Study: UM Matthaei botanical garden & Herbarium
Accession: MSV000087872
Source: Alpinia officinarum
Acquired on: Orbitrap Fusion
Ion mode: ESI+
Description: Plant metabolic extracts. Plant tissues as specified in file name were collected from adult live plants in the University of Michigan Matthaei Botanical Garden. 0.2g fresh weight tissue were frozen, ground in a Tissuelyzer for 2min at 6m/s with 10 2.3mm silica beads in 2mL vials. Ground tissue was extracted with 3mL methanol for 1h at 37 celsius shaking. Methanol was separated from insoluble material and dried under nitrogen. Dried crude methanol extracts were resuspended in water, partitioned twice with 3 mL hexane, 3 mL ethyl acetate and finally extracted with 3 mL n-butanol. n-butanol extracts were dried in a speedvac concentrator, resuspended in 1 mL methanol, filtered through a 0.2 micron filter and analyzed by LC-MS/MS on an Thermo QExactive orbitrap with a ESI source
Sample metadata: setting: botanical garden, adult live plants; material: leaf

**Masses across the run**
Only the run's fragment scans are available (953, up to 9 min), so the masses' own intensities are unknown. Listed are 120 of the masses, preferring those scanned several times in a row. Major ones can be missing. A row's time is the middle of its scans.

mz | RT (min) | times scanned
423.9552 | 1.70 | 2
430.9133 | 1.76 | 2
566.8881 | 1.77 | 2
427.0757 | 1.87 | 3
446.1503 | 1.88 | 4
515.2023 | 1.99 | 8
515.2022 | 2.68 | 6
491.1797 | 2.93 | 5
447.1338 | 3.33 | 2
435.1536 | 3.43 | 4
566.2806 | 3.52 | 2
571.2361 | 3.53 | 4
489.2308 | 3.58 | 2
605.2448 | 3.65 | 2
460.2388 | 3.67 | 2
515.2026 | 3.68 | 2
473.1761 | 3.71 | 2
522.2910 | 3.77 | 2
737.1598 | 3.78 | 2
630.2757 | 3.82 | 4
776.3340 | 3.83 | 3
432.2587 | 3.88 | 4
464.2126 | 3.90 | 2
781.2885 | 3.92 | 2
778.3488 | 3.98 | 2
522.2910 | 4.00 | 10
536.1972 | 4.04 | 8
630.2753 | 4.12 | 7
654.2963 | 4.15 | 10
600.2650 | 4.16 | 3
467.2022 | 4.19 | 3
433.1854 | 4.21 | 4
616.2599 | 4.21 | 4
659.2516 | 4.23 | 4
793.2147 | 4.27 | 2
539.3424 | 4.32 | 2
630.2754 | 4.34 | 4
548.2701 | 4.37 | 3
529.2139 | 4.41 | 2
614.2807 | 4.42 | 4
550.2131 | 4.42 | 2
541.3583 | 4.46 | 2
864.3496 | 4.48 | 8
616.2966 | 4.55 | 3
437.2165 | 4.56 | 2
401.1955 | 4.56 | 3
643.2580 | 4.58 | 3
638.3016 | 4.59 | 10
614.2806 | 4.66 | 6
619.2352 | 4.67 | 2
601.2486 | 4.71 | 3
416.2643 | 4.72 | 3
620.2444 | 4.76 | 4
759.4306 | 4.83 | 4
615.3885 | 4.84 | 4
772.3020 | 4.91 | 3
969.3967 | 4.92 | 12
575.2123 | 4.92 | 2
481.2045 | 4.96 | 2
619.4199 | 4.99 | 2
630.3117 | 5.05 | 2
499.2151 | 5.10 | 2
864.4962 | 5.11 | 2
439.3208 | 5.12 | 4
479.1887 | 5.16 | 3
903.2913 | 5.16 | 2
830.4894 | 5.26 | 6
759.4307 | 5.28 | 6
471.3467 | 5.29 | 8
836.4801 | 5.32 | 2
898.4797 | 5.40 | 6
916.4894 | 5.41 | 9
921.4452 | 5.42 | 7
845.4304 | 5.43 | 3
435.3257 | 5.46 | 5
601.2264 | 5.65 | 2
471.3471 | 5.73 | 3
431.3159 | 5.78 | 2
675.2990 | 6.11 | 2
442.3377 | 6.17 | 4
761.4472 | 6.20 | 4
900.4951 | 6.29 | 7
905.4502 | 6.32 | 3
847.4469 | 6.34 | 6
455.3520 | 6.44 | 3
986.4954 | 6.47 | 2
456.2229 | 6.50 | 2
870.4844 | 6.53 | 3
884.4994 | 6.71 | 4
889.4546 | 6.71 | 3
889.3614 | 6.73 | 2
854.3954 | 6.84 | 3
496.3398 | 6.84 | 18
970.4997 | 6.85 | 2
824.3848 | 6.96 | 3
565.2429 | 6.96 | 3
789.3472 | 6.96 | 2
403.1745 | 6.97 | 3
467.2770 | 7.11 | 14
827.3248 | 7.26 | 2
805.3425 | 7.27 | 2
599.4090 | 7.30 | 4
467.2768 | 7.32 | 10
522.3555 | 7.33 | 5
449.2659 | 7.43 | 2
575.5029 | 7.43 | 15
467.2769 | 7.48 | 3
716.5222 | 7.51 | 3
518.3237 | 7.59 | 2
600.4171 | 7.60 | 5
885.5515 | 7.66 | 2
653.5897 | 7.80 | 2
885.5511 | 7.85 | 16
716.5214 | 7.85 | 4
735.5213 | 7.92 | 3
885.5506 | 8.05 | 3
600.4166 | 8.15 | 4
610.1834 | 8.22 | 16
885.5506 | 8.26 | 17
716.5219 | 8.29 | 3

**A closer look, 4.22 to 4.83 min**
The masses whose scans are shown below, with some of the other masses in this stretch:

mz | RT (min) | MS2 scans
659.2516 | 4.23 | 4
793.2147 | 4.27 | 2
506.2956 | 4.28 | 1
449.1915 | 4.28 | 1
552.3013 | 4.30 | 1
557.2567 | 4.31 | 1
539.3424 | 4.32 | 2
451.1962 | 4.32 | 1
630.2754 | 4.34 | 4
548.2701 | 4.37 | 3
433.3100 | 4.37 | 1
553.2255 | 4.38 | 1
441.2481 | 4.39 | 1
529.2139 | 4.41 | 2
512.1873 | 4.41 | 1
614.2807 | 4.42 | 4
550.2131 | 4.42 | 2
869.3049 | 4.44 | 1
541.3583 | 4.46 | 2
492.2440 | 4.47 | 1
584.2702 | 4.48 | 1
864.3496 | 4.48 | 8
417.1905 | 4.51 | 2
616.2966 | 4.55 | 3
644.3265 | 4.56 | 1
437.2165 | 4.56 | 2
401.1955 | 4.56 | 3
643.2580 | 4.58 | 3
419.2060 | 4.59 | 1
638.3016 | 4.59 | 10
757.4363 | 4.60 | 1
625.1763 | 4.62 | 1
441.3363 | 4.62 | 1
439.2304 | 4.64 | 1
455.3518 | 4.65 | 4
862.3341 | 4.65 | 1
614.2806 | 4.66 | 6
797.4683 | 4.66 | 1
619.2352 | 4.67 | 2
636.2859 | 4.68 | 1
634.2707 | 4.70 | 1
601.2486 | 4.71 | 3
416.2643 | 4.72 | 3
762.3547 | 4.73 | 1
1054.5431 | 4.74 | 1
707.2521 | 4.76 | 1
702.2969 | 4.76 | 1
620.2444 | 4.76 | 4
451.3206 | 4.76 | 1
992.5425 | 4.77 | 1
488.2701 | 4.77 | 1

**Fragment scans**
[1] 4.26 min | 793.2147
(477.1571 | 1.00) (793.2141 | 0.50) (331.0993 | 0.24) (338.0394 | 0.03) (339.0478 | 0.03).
[M+Na]+ of C34H42O20: Typhaneoside, COc1cc(-c2oc3cc(O)cc(O)c3c(=O)c2OC2OC(COC3OC(C)C(O)C(O)C3O)C(O)C(O)C2OC2OC(C)C(O)C(O)C2O)ccc1O, or an isomer much like it.
Peak formulas, by exact mass: 331.0993 C12H20NaO9+; 793.2141 C34H42NaO20+ (precursor)

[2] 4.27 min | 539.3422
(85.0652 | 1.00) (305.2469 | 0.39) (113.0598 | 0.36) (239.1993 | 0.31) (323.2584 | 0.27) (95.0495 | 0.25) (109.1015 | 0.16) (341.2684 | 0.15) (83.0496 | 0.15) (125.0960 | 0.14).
Fragments with one fitting formula: 109.1015 C8H13+, 95.0495 C6H7O+, 85.0652 C5H9O+, 83.0496 C5H7O+.

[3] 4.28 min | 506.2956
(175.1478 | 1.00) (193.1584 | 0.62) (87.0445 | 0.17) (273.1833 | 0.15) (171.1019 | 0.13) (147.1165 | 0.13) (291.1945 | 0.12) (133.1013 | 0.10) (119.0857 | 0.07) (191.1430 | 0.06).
Best ion formula, uncertain: C24H44NO10+.
Peak formulas, by exact mass: 87.0445 C4H7O2+; 119.0857 C9H11+; 133.1013 C10H13+; 147.1165 C11H15+; 171.1019 C9H15O3+; 175.1478 C13H19+; 191.1430 C13H19O+; 193.1584 C13H21O+

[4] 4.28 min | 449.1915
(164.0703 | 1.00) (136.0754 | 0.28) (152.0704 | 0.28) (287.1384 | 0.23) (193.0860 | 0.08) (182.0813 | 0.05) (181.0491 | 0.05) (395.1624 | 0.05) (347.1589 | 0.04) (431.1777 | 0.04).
Best ion formula, uncertain: C22H29N2O8+.
Peak formulas, by exact mass: 136.0754 C8H10NO+; 152.0704 C8H10NO2+; 164.0703 C9H10NO2+; 181.0491 C9H9O4+; 182.0813 C9H12NO3+; 193.0860 C11H13O3+; 287.1384 C16H19N2O3+; 347.1589 C18H23N2O5+; 395.1624 C22H23N2O5+ (loss of 3 H2O)

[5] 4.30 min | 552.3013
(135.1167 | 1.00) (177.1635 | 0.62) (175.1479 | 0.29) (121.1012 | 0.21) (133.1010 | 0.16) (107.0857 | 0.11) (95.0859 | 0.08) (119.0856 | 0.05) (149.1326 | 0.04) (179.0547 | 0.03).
Best ion formula, uncertain: C25H46NO12+.
Peak formulas, by exact mass: 95.0859 C7H11+; 107.0857 C8H11+; 119.0856 C9H11+; 121.1012 C9H13+; 133.1010 C10H13+; 135.1167 C10H15+; 175.1479 C13H19+; 177.1635 C13H21+

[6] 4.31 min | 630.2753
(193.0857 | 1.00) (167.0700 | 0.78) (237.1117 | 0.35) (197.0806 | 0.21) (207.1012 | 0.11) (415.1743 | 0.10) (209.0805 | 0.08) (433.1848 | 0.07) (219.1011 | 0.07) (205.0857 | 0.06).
Ion C29H44NO14+, likely [M+NH4]+ of C29H40O14; structure open.
Peak formulas, by exact mass: 167.0700 C9H11O3+; 193.0857 C11H13O3+; 197.0806 C10H13O4+; 205.0857 C12H13O3+; 207.1012 C12H15O3+; 209.0805 C11H13O4+; 219.1011 C13H15O3+; 237.1117 C13H17O4+; 433.1848 C23H29O8+

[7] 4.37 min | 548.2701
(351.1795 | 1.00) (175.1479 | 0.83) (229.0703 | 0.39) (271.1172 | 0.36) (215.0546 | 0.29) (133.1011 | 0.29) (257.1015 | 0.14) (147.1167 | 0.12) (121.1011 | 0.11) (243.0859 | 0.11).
Ion C25H42NO12+, likely [M+NH4]+ of C25H38O12; structure open.
Peak formulas, by exact mass: 121.1011 C9H13+; 133.1011 C10H13+; 147.1167 C11H15+; 175.1479 C13H19+; 215.0546 C9H11O6+; 229.0703 C10H13O6+; 243.0859 C11H15O6+; 257.1015 C12H17O6+; 271.1172 C13H19O6+; 351.1795 C19H27O6+

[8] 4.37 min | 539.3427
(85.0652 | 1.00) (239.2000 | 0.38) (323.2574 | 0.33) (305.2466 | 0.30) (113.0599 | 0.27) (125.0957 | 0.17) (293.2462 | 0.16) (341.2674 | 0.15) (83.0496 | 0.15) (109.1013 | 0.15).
Fragments with one fitting formula: 113.0599 C6H9O2+, 109.1013 C8H13+, 85.0652 C5H9O+, 83.0496 C5H7O+.

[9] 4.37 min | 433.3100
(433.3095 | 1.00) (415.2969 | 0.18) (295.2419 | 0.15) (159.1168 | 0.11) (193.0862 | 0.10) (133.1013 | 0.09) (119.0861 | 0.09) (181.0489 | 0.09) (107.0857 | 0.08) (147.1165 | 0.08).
Best ion formula, uncertain: C30H41O2+.
Peak formulas, by exact mass: 107.0857 C8H11+; 119.0861 C9H11+; 133.1013 C10H13+; 147.1165 C11H15+; 159.1168 C12H15+; 295.2419 C22H31+; 433.3095 C30H41O2+ (precursor)

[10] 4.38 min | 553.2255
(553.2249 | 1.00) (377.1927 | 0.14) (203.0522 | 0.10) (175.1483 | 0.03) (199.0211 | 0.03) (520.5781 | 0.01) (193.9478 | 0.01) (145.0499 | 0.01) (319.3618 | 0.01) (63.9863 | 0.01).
Elutes with scan 7, and the two masses fit one molecule, C25H38O12, as [M+NH4]+ there and [M+Na]+ here. So this ion is probably C25H38NaO12+.
Peak formulas, by exact mass: 145.0499 C6H9O4+; 175.1483 C13H19+; 199.0211 C6H8NaO6+; 203.0522 C6H12NaO6+; 377.1927 C19H30NaO6+; 553.2249 C25H38NaO12+ (precursor)

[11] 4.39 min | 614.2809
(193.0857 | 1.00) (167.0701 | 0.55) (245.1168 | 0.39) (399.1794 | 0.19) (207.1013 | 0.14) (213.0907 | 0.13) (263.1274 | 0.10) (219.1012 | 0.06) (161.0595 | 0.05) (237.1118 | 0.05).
Ion C29H44NO13+, likely [M+NH4]+ of C29H40O13; structure open.
Peak formulas, by exact mass: 161.0595 C10H9O2+; 167.0701 C9H11O3+; 193.0857 C11H13O3+; 207.1013 C12H15O3+; 213.0907 C14H13O2+; 219.1012 C13H15O3+; 237.1118 C13H17O4+; 245.1168 C15H17O3+; 263.1274 C15H19O4+

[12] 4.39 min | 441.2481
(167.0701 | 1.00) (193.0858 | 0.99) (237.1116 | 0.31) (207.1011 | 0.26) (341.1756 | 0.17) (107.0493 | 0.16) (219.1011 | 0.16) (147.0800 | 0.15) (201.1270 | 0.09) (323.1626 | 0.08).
Ranked ion formulas (unconfirmed): C23H37O8+ 0.82. The first would be C23H36O8 as [M+H]+. Assuming C23H37O8+: peaks explained: 341.1756 C21H25O4+, 237.1116 C13H17O4+, 219.1011 C13H15O3+, 207.1011 C12H15O3+, 201.1270 C14H17O+, 193.0858 C11H13O3+, 167.0701 C9H11O3+, 147.0800 C10H11O+, 107.0493 C7H7O+.

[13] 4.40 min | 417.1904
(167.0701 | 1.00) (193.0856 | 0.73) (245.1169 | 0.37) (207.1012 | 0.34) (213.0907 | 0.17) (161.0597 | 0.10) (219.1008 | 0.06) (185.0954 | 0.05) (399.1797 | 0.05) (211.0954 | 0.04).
Ion formula C23H29O7+; adduct and structure open. May be an in-source fragment.
Peak formulas, by exact mass: 161.0597 C10H9O2+; 167.0701 C9H11O3+; 185.0954 C13H13O+; 193.0856 C11H13O3+; 207.1012 C12H15O3+; 213.0907 C14H13O2+; 219.1008 C13H15O3+; 245.1169 C15H17O3+; 399.1797 C23H27O6+ (loss of H2O)

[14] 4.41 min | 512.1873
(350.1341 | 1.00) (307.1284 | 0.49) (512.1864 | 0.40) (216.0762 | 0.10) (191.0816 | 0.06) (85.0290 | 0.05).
Best ion formula, uncertain: C22H30N3O11+. Another ion of the same compound would help confirm this.
Peak formulas, by exact mass: 85.0290 C4H5O2+; 191.0816 C10H11N2O2+; 216.0762 C11H10N3O2+; 307.1284 C15H19N2O5+; 350.1341 C16H20N3O6+; 512.1864 C22H30N3O11+ (precursor)

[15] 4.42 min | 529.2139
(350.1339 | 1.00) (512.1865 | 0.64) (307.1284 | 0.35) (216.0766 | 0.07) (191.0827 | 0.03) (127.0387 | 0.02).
Ion C22H33N4O11+, likely [M+NH4]+ of C22H29N3O11; structure open.
Peak formulas, by exact mass: 216.0766 C11H10N3O2+; 307.1284 C15H19N2O5+; 350.1339 C16H20N3O6+; 512.1865 C22H30N3O11+ (loss of NH3)

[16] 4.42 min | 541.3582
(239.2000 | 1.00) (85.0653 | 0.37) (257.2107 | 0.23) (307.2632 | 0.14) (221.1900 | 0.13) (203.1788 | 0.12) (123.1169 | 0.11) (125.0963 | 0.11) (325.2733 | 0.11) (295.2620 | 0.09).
Ion C26H53O11+, likely [M+H]+ of C26H52O11; structure open. A better scan would help confirm this.
Peak formulas, by exact mass: 85.0653 C5H9O+; 123.1169 C9H15+; 125.0963 C8H13O+; 203.1788 C15H23+; 221.1900 C15H25O+; 239.2000 C15H27O2+; 257.2107 C15H29O3+

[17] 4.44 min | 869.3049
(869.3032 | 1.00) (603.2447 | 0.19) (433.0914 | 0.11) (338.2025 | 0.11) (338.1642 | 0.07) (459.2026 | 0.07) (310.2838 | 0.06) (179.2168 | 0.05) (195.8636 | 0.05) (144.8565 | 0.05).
Best ion formula, uncertain: C38H54NaO21+. Another ion of the same compound would help confirm this.
Peak formulas, by exact mass: 338.1642 C23H23NaO+•; 459.2026 C25H31O8+; 869.3032 C38H54NaO21+ (precursor)

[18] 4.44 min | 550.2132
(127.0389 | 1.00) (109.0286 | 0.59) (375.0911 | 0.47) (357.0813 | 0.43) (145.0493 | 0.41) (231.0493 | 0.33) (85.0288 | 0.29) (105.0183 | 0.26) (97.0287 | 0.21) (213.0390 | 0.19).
Ion C23H36NO14+, likely [M+NH4]+ of C23H32O14; structure open.
Peak formulas, by exact mass: 85.0288 C4H5O2+; 97.0287 C5H5O2+; 105.0183 C3H5O4+; 109.0286 C6H5O2+; 127.0389 C6H7O3+; 145.0493 C6H9O4+; 213.0390 C9H9O6+; 231.0493 C9H11O7+; 357.0813 C15H17O10+; 375.0911 C15H19O11+

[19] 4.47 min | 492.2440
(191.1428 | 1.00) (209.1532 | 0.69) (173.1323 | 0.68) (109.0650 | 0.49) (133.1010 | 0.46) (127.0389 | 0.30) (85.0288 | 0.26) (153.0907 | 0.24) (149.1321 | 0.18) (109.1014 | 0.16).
Ion C22H38NO11+, likely [M+NH4]+ of C22H34O11; structure open.
Peak formulas, by exact mass: 85.0288 C4H5O2+; 109.0650 C7H9O+; 109.1014 C8H13+; 127.0389 C6H7O3+; 133.1010 C10H13+; 149.1321 C11H17+; 153.0907 C9H13O2+; 173.1323 C13H17+; 191.1428 C13H19O+; 209.1532 C13H21O2+

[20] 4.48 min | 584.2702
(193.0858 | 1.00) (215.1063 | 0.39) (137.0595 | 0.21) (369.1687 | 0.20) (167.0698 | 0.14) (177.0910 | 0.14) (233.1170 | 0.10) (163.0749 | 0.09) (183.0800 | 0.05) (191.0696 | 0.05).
Ion C28H42NO12+, likely [M+NH4]+ of C28H38O12; structure open.
Peak formulas, by exact mass: 137.0595 C8H9O2+; 163.0749 C10H11O2+; 167.0698 C9H11O3+; 177.0910 C11H13O2+; 183.0800 C13H11O+; 191.0696 C11H11O3+; 193.0858 C11H13O3+; 215.1063 C14H15O2+; 233.1170 C14H17O3+

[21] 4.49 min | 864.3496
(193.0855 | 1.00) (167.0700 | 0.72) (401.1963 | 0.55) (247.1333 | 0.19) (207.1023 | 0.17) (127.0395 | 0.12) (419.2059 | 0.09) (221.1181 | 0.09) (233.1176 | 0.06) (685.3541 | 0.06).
Fragments with one fitting formula: 127.0395 C6H7O3+.

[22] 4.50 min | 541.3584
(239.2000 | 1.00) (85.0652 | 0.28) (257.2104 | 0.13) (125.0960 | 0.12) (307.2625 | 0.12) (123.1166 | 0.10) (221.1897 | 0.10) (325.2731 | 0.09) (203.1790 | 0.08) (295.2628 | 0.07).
Best ion formula, uncertain: C26H53O11+. A better scan would help confirm this.
Peak formulas, by exact mass: 85.0652 C5H9O+; 123.1166 C9H15+; 125.0960 C8H13O+; 203.1790 C15H23+; 221.1897 C15H25O+; 239.2000 C15H27O2+; 257.2104 C15H29O3+; 295.2628 C19H35O2+

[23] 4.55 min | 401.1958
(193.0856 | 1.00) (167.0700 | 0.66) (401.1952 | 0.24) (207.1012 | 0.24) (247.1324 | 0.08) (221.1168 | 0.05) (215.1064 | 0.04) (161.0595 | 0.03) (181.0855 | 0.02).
Ion formula C23H29O6+; adduct and structure open.
Peak formulas, by exact mass: 167.0700 C9H11O3+; 193.0856 C11H13O3+; 207.1012 C12H15O3+; 221.1168 C13H17O3+; 247.1324 C15H19O3+; 401.1952 C23H29O6+ (precursor)

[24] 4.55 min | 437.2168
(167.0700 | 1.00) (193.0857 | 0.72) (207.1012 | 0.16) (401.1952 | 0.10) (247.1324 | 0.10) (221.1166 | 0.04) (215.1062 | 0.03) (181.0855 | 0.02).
[M+H]+ of C23H32O8; best candidate, uncertain: 1,7-bis(4-hydroxy-3,5-dimethoxyphenyl)heptane-3,5-diol, COc1cc(CCC(O)CC(O)CCc2cc(OC)c(O)c(OC)c2)cc(OC)c1O.
Peak formulas, by exact mass: 167.0700 C9H11O3+; 193.0857 C11H13O3+; 207.1012 C12H15O3+; 221.1166 C13H17O3+; 247.1324 C15H19O3+; 401.1952 C23H29O6+ (loss of 2 H2O)
Candidates for C23H32O8 [M+H]+, with the chance of each: 1,7-bis(4-hydroxy-3,5-dimethoxyphenyl)heptane-3,5-diol, COc1cc(CCC(O)CC(O)CCc2cc(OC)c(O)c(OC)c2)cc(OC)c1O 0.52; not listed 0.48

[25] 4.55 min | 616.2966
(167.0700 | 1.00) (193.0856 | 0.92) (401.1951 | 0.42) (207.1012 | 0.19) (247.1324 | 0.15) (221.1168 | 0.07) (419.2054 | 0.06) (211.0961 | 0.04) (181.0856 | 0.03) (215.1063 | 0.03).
Ion C29H46NO13+, likely [M+NH4]+ of C29H42O13; structure open.
Peak formulas, by exact mass: 167.0700 C9H11O3+; 193.0856 C11H13O3+; 207.1012 C12H15O3+; 221.1168 C13H17O3+; 247.1324 C15H19O3+; 419.2054 C23H31O7+
Candidates for C29H42O13 [M+NH4]+, with the chance of each: COc1cc(CCC(O)CC(CCc2cc(OC)c(O)c(OC)c2)OC2OC(CO)C(O)C(O)C2O)cc(OC)c1O (in silico) 0.13; COc1cc(CCC(O)CC(O)CCc2cc(OC)c(OC3OC(CO)C(O)C(O)C3O)c(OC)c2)cc(OC)c1O (in silico) 0.03; not listed 0.84

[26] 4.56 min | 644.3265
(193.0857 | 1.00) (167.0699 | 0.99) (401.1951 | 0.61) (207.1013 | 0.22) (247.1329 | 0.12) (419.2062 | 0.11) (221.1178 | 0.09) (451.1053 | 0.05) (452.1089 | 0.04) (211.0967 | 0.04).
Best ion formula, uncertain: C31H50NO13+.
Peak formulas, by exact mass: 167.0699 C9H11O3+; 193.0857 C11H13O3+; 207.1013 C12H15O3+; 221.1178 C13H17O3+; 247.1329 C15H19O3+; 419.2062 C23H31O7+

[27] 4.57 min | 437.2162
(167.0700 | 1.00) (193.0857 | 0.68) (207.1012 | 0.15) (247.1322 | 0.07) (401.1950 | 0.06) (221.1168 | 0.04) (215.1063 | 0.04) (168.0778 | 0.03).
[M+H]+ of C23H32O8; best candidate, uncertain: 1,7-bis(4-hydroxy-3,5-dimethoxyphenyl)heptane-3,5-diol, COc1cc(CCC(O)CC(O)CCc2cc(OC)c(O)c(OC)c2)cc(OC)c1O.
Peak formulas, by exact mass: 167.0700 C9H11O3+; 193.0857 C11H13O3+; 207.1012 C12H15O3+; 221.1168 C13H17O3+; 247.1322 C15H19O3+; 401.1950 C23H29O6+ (loss of 2 H2O)
Candidates for C23H32O8 [M+H]+, with the chance of each: 1,7-bis(4-hydroxy-3,5-dimethoxyphenyl)heptane-3,5-diol, COc1cc(CCC(O)CC(O)CCc2cc(OC)c(O)c(OC)c2)cc(OC)c1O 0.52; not listed 0.48

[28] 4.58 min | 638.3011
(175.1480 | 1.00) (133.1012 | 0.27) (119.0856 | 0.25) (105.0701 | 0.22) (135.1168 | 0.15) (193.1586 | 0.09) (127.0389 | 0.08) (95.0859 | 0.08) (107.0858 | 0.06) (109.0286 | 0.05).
Ion C28H48NO15+, likely [M+NH4]+ of C28H44O15; structure open.
Peak formulas, by exact mass: 95.0859 C7H11+; 105.0701 C8H9+; 107.0858 C8H11+; 109.0286 C6H5O2+; 119.0856 C9H11+; 127.0389 C6H7O3+; 133.1012 C10H13+; 135.1168 C10H15+; 175.1480 C13H19+; 193.1586 C13H21O+

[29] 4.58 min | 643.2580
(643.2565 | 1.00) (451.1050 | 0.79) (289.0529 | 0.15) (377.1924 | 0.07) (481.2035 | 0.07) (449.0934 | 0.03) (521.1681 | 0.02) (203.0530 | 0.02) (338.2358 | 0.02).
Appears at about the same time as scan 28, and the two masses fit one molecule, C28H44O15, as [M+NH4]+ there and [M+Na]+ here. The ion is then C28H44NaO15+.
Peak formulas, by exact mass: 289.0529 C9H14NaO9+; 377.1924 C19H30NaO6+; 451.1050 C15H24NaO14+; 481.2035 C22H34NaO10+; 643.2565 C28H44NaO15+ (precursor)

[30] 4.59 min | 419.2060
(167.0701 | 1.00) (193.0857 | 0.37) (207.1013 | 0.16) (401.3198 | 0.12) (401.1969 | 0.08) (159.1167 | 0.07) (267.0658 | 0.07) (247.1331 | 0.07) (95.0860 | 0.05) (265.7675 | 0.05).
Appears at about the same time as scan 24, and the two masses fit one molecule, C23H32O8, as [M+H]+ there and [M+H-H2O]+ here. So this ion is probably C23H31O7+.
Peak formulas, by exact mass: 95.0860 C7H11+; 159.1167 C12H15+; 167.0701 C9H11O3+; 193.0857 C11H13O3+; 207.1013 C12H15O3+; 247.1331 C15H19O3+; 401.1969 C23H29O6+ (loss of H2O)

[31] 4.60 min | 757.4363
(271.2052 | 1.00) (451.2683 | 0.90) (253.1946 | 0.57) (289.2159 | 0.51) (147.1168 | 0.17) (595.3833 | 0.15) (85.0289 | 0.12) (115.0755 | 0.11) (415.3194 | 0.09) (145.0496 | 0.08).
Ion C39H65O14+, likely [M+H]+ of C39H64O14; structure open.
Peak formulas, by exact mass: 85.0289 C4H5O2+; 115.0755 C6H11O2+; 145.0496 C6H9O4+; 147.1168 C11H15+; 253.1946 C19H25+; 271.2052 C19H27O+; 289.2159 C19H29O2+; 415.3194 C27H43O3+; 451.2683 C25H39O7+; 595.3833 C33H55O9+

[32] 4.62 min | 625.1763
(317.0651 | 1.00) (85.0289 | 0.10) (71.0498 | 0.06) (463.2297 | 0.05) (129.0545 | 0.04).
Ion formula C28H33O16+; adduct and structure open.
Peak formulas, by exact mass: 71.0498 C4H7O+; 85.0289 C4H5O2+; 129.0545 C6H9O3+; 317.0651 C16H13O7+

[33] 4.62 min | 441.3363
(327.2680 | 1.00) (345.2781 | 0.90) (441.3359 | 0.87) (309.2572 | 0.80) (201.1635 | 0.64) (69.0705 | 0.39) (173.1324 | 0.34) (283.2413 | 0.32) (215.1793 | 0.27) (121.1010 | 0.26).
Ion formula C29H45O3+; adduct and structure open.
Peak formulas, by exact mass: 69.0705 C5H9+; 121.1010 C9H13+; 173.1324 C13H17+; 201.1635 C15H21+; 215.1793 C16H23+; 283.2413 C21H31+; 309.2572 C23H33+; 327.2680 C23H35O+; 345.2781 C23H37O2+ (loss of C6H8O); 441.3359 C29H45O3+ (precursor)

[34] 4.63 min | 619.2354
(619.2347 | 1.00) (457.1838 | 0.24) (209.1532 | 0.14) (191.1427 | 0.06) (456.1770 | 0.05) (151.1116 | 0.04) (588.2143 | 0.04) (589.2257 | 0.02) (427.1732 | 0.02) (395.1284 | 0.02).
Best ion formula, uncertain: C29H40NaO13+.
Peak formulas, by exact mass: 151.1116 C10H15O+; 191.1427 C13H19O+; 209.1532 C13H21O2+; 427.1732 C22H28NaO7+; 456.1770 C23H29NaO8+•; 457.1838 C23H30NaO8+; 589.2257 C28H38NaO12+ (loss of CH2O); 619.2347 C29H40NaO13+ (precursor)

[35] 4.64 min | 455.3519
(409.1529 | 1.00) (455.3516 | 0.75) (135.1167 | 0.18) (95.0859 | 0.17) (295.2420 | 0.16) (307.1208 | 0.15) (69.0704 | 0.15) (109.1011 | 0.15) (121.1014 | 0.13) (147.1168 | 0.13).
Ion formula C30H47O3+; adduct and structure open.
Peak formulas, by exact mass: 69.0704 C5H9+; 95.0859 C7H11+; 109.1011 C8H13+; 121.1014 C9H13+; 135.1167 C10H15+; 147.1168 C11H15+; 295.2420 C22H31+; 455.3516 C30H47O3+ (precursor)

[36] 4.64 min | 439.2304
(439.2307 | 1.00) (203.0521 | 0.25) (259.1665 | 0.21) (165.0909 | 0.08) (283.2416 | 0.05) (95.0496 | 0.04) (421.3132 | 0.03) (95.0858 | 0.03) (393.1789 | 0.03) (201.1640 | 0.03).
Best ion formula, uncertain: C21H36NaO8+.
Peak formulas, by exact mass: 95.0496 C6H7O+; 95.0858 C7H11+; 165.0909 C10H13O2+; 201.1640 C15H21+; 203.0521 C6H12NaO6+; 259.1665 C15H24NaO2+; 439.2307 C21H36NaO8+ (precursor)

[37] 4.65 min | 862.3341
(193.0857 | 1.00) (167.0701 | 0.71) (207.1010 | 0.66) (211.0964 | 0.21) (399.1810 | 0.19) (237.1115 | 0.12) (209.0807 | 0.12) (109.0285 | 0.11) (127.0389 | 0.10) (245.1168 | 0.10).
Best ion formula, uncertain: C38H56NO21+.
Peak formulas, by exact mass: 109.0285 C6H5O2+; 127.0389 C6H7O3+; 167.0701 C9H11O3+; 193.0857 C11H13O3+; 207.1010 C12H15O3+; 209.0807 C11H13O4+; 211.0964 C11H15O4+; 237.1115 C13H17O4+; 245.1168 C15H17O3+; 399.1810 C23H27O6+

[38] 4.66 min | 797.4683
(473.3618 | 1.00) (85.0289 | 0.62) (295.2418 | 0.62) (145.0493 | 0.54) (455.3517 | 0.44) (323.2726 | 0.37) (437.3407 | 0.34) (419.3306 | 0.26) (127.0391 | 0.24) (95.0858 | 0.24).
Ion C42H69O14+, likely [M+H]+ of C42H68O14; structure open.
Peak formulas, by exact mass: 85.0289 C4H5O2+; 95.0858 C7H11+; 127.0391 C6H7O3+; 145.0493 C6H9O4+; 295.2418 C22H31+; 323.2726 C24H35+; 419.3306 C30H43O+; 437.3407 C30H45O2+; 455.3517 C30H47O3+; 473.3618 C30H49O4+

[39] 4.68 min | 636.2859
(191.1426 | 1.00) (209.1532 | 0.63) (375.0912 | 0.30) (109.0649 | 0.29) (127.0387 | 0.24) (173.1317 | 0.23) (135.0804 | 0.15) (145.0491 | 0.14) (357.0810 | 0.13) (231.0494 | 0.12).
Ion C28H46NO15+, likely [M+NH4]+ of C28H42O15; structure open.
Peak formulas, by exact mass: 109.0649 C7H9O+; 127.0387 C6H7O3+; 135.0804 C9H11O+; 145.0491 C6H9O4+; 191.1426 C13H19O+; 209.1532 C13H21O2+; 231.0494 C9H11O7+; 357.0810 C15H17O10+; 375.0912 C15H19O11+
Candidates for C28H42O15 [M+NH4]+, with the chance of each: CC(CCC1C(CO)=CC(=O)CC1(C)C)OC1OC(COC(=O)CC(=O)O)C(O)C(OC(=O)CC(C)(O)CC(=O)O)C1O 0.21; not listed 0.79

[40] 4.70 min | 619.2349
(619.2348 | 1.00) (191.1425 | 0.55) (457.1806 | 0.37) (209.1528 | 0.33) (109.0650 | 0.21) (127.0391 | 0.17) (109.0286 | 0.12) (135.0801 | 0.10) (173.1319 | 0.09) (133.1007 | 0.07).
Best ion formula, uncertain: C29H40NaO13+. A better scan would help confirm this.
Peak formulas, by exact mass: 109.0286 C6H5O2+; 109.0650 C7H9O+; 127.0391 C6H7O3+; 133.1007 C10H13+; 135.0801 C9H11O+; 173.1319 C13H17+; 191.1425 C13H19O+; 209.1528 C13H21O2+; 619.2348 C29H40NaO13+ (precursor)

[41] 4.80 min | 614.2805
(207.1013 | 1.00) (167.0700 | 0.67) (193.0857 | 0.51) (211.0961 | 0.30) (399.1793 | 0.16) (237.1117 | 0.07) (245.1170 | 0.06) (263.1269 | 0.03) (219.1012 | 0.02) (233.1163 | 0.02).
Ion C29H44NO13+, likely [M+NH4]+ of C29H40O13; structure open.
Peak formulas, by exact mass: 167.0700 C9H11O3+; 193.0857 C11H13O3+; 207.1013 C12H15O3+; 211.0961 C11H15O4+; 237.1117 C13H17O4+; 245.1170 C15H17O3+

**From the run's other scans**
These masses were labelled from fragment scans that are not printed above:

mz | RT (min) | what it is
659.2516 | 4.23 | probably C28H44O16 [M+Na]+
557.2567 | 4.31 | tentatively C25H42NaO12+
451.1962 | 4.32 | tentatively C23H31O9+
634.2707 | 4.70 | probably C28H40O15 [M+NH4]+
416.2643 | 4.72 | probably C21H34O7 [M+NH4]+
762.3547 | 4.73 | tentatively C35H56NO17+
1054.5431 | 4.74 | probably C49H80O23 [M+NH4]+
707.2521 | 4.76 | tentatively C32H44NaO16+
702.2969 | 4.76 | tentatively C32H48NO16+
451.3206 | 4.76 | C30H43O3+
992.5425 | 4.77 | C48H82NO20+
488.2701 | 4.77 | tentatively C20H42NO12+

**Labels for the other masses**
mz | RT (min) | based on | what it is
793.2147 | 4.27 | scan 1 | Typhaneoside or an isomer, C34H42O20 [M+Na]+
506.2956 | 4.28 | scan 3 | tentatively C24H44NO10+
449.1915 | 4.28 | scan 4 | tentatively C22H29N2O8+
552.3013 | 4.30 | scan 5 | tentatively C25H46NO12+
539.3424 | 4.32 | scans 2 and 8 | unassigned
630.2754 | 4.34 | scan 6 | probably C29H40O14 [M+NH4]+
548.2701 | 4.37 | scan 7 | probably C25H38O12 [M+NH4]+
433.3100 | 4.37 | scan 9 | tentatively C30H41O2+
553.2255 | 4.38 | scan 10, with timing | probably [M+Na]+ of the molecule that gives 548.2701 (C25H38O12)
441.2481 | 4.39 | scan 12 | unassigned
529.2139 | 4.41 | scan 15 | probably C22H29N3O11 [M+NH4]+
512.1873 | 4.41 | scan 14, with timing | probably [M+H]+ of the molecule that gives 529.2139 (C22H29N3O11)
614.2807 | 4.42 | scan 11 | probably C29H40O13 [M+NH4]+
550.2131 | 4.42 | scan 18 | probably C23H32O14 [M+NH4]+
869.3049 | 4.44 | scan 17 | tentatively C38H54NaO21+
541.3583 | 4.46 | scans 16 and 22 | probably C26H52O11 [M+H]+
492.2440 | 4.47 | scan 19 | probably C22H34O11 [M+NH4]+
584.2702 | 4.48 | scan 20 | probably C28H38O12 [M+NH4]+
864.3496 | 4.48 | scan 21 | unassigned
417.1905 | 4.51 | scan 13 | C23H29O7+
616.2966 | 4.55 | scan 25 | probably C29H42O13 [M+NH4]+
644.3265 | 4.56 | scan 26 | tentatively C31H50NO13+
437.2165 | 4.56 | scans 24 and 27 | tentatively 1,7-bis(4-hydroxy-3,5-dimethoxyphenyl)heptane-3,5-diol, C23H32O8 [M+H]+
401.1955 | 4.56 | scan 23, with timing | probably [M+H-2H2O]+ of the molecule that gives 437.2165 (C23H32O8)
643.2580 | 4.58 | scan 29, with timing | probably [M+Na]+ of the molecule that gives 638.3016 (C28H44O15)
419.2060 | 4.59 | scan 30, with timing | probably [M+H-H2O]+ of the molecule that gives 437.2165 (C23H32O8)
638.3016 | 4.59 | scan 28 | probably C28H44O15 [M+NH4]+
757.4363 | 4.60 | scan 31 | probably C39H64O14 [M+H]+
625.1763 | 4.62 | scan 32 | C28H33O16+
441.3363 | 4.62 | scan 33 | C29H45O3+
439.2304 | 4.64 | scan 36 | tentatively C21H36NaO8+
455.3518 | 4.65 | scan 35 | C30H47O3+
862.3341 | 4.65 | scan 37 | tentatively C38H56NO21+
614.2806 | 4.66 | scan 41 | probably C29H40O13 [M+NH4]+
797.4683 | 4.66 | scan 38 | probably C42H68O14 [M+H]+
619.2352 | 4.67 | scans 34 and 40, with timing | probably [M+Na]+ of the molecule that gives 614.2806 (C29H40O13)
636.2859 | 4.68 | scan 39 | probably C28H42O15 [M+NH4]+
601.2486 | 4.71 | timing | probably [M+H-H2O]+ of the molecule that gives 636.2859 (C28H42O15)
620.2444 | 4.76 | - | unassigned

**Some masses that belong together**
- At 4.37 min, 2 masses probably come from one molecule, C25H38O12: 548.2701 [M+NH4]+ and 553.2255 [M+Na]+.
- At 4.41 min, 2 masses probably come from one molecule, C22H29N3O11: 529.2139 [M+NH4]+ and 512.1873 [M+H]+.
- At 4.56 min, 3 masses probably come from one molecule, tentatively 1,7-bis(4-hydroxy-3,5-dimethoxyphenyl)heptane-3,5-diol (C23H32O8): 437.2165 [M+H]+, 419.2060 [M+H-H2O]+ and 401.1955 [M+H-2H2O]+.
- At 4.59 min, 2 masses probably come from one molecule, C28H44O15: 638.3016 [M+NH4]+ and 643.2580 [M+Na]+.
- At 4.66 min, 2 masses probably come from one molecule, C29H40O13: 614.2806 [M+NH4]+ and 619.2352 [M+Na]+.
- At 4.68 min, 2 masses probably come from one molecule, C28H42O15: 636.2859 [M+NH4]+ and 601.2486 [M+H-H2O]+.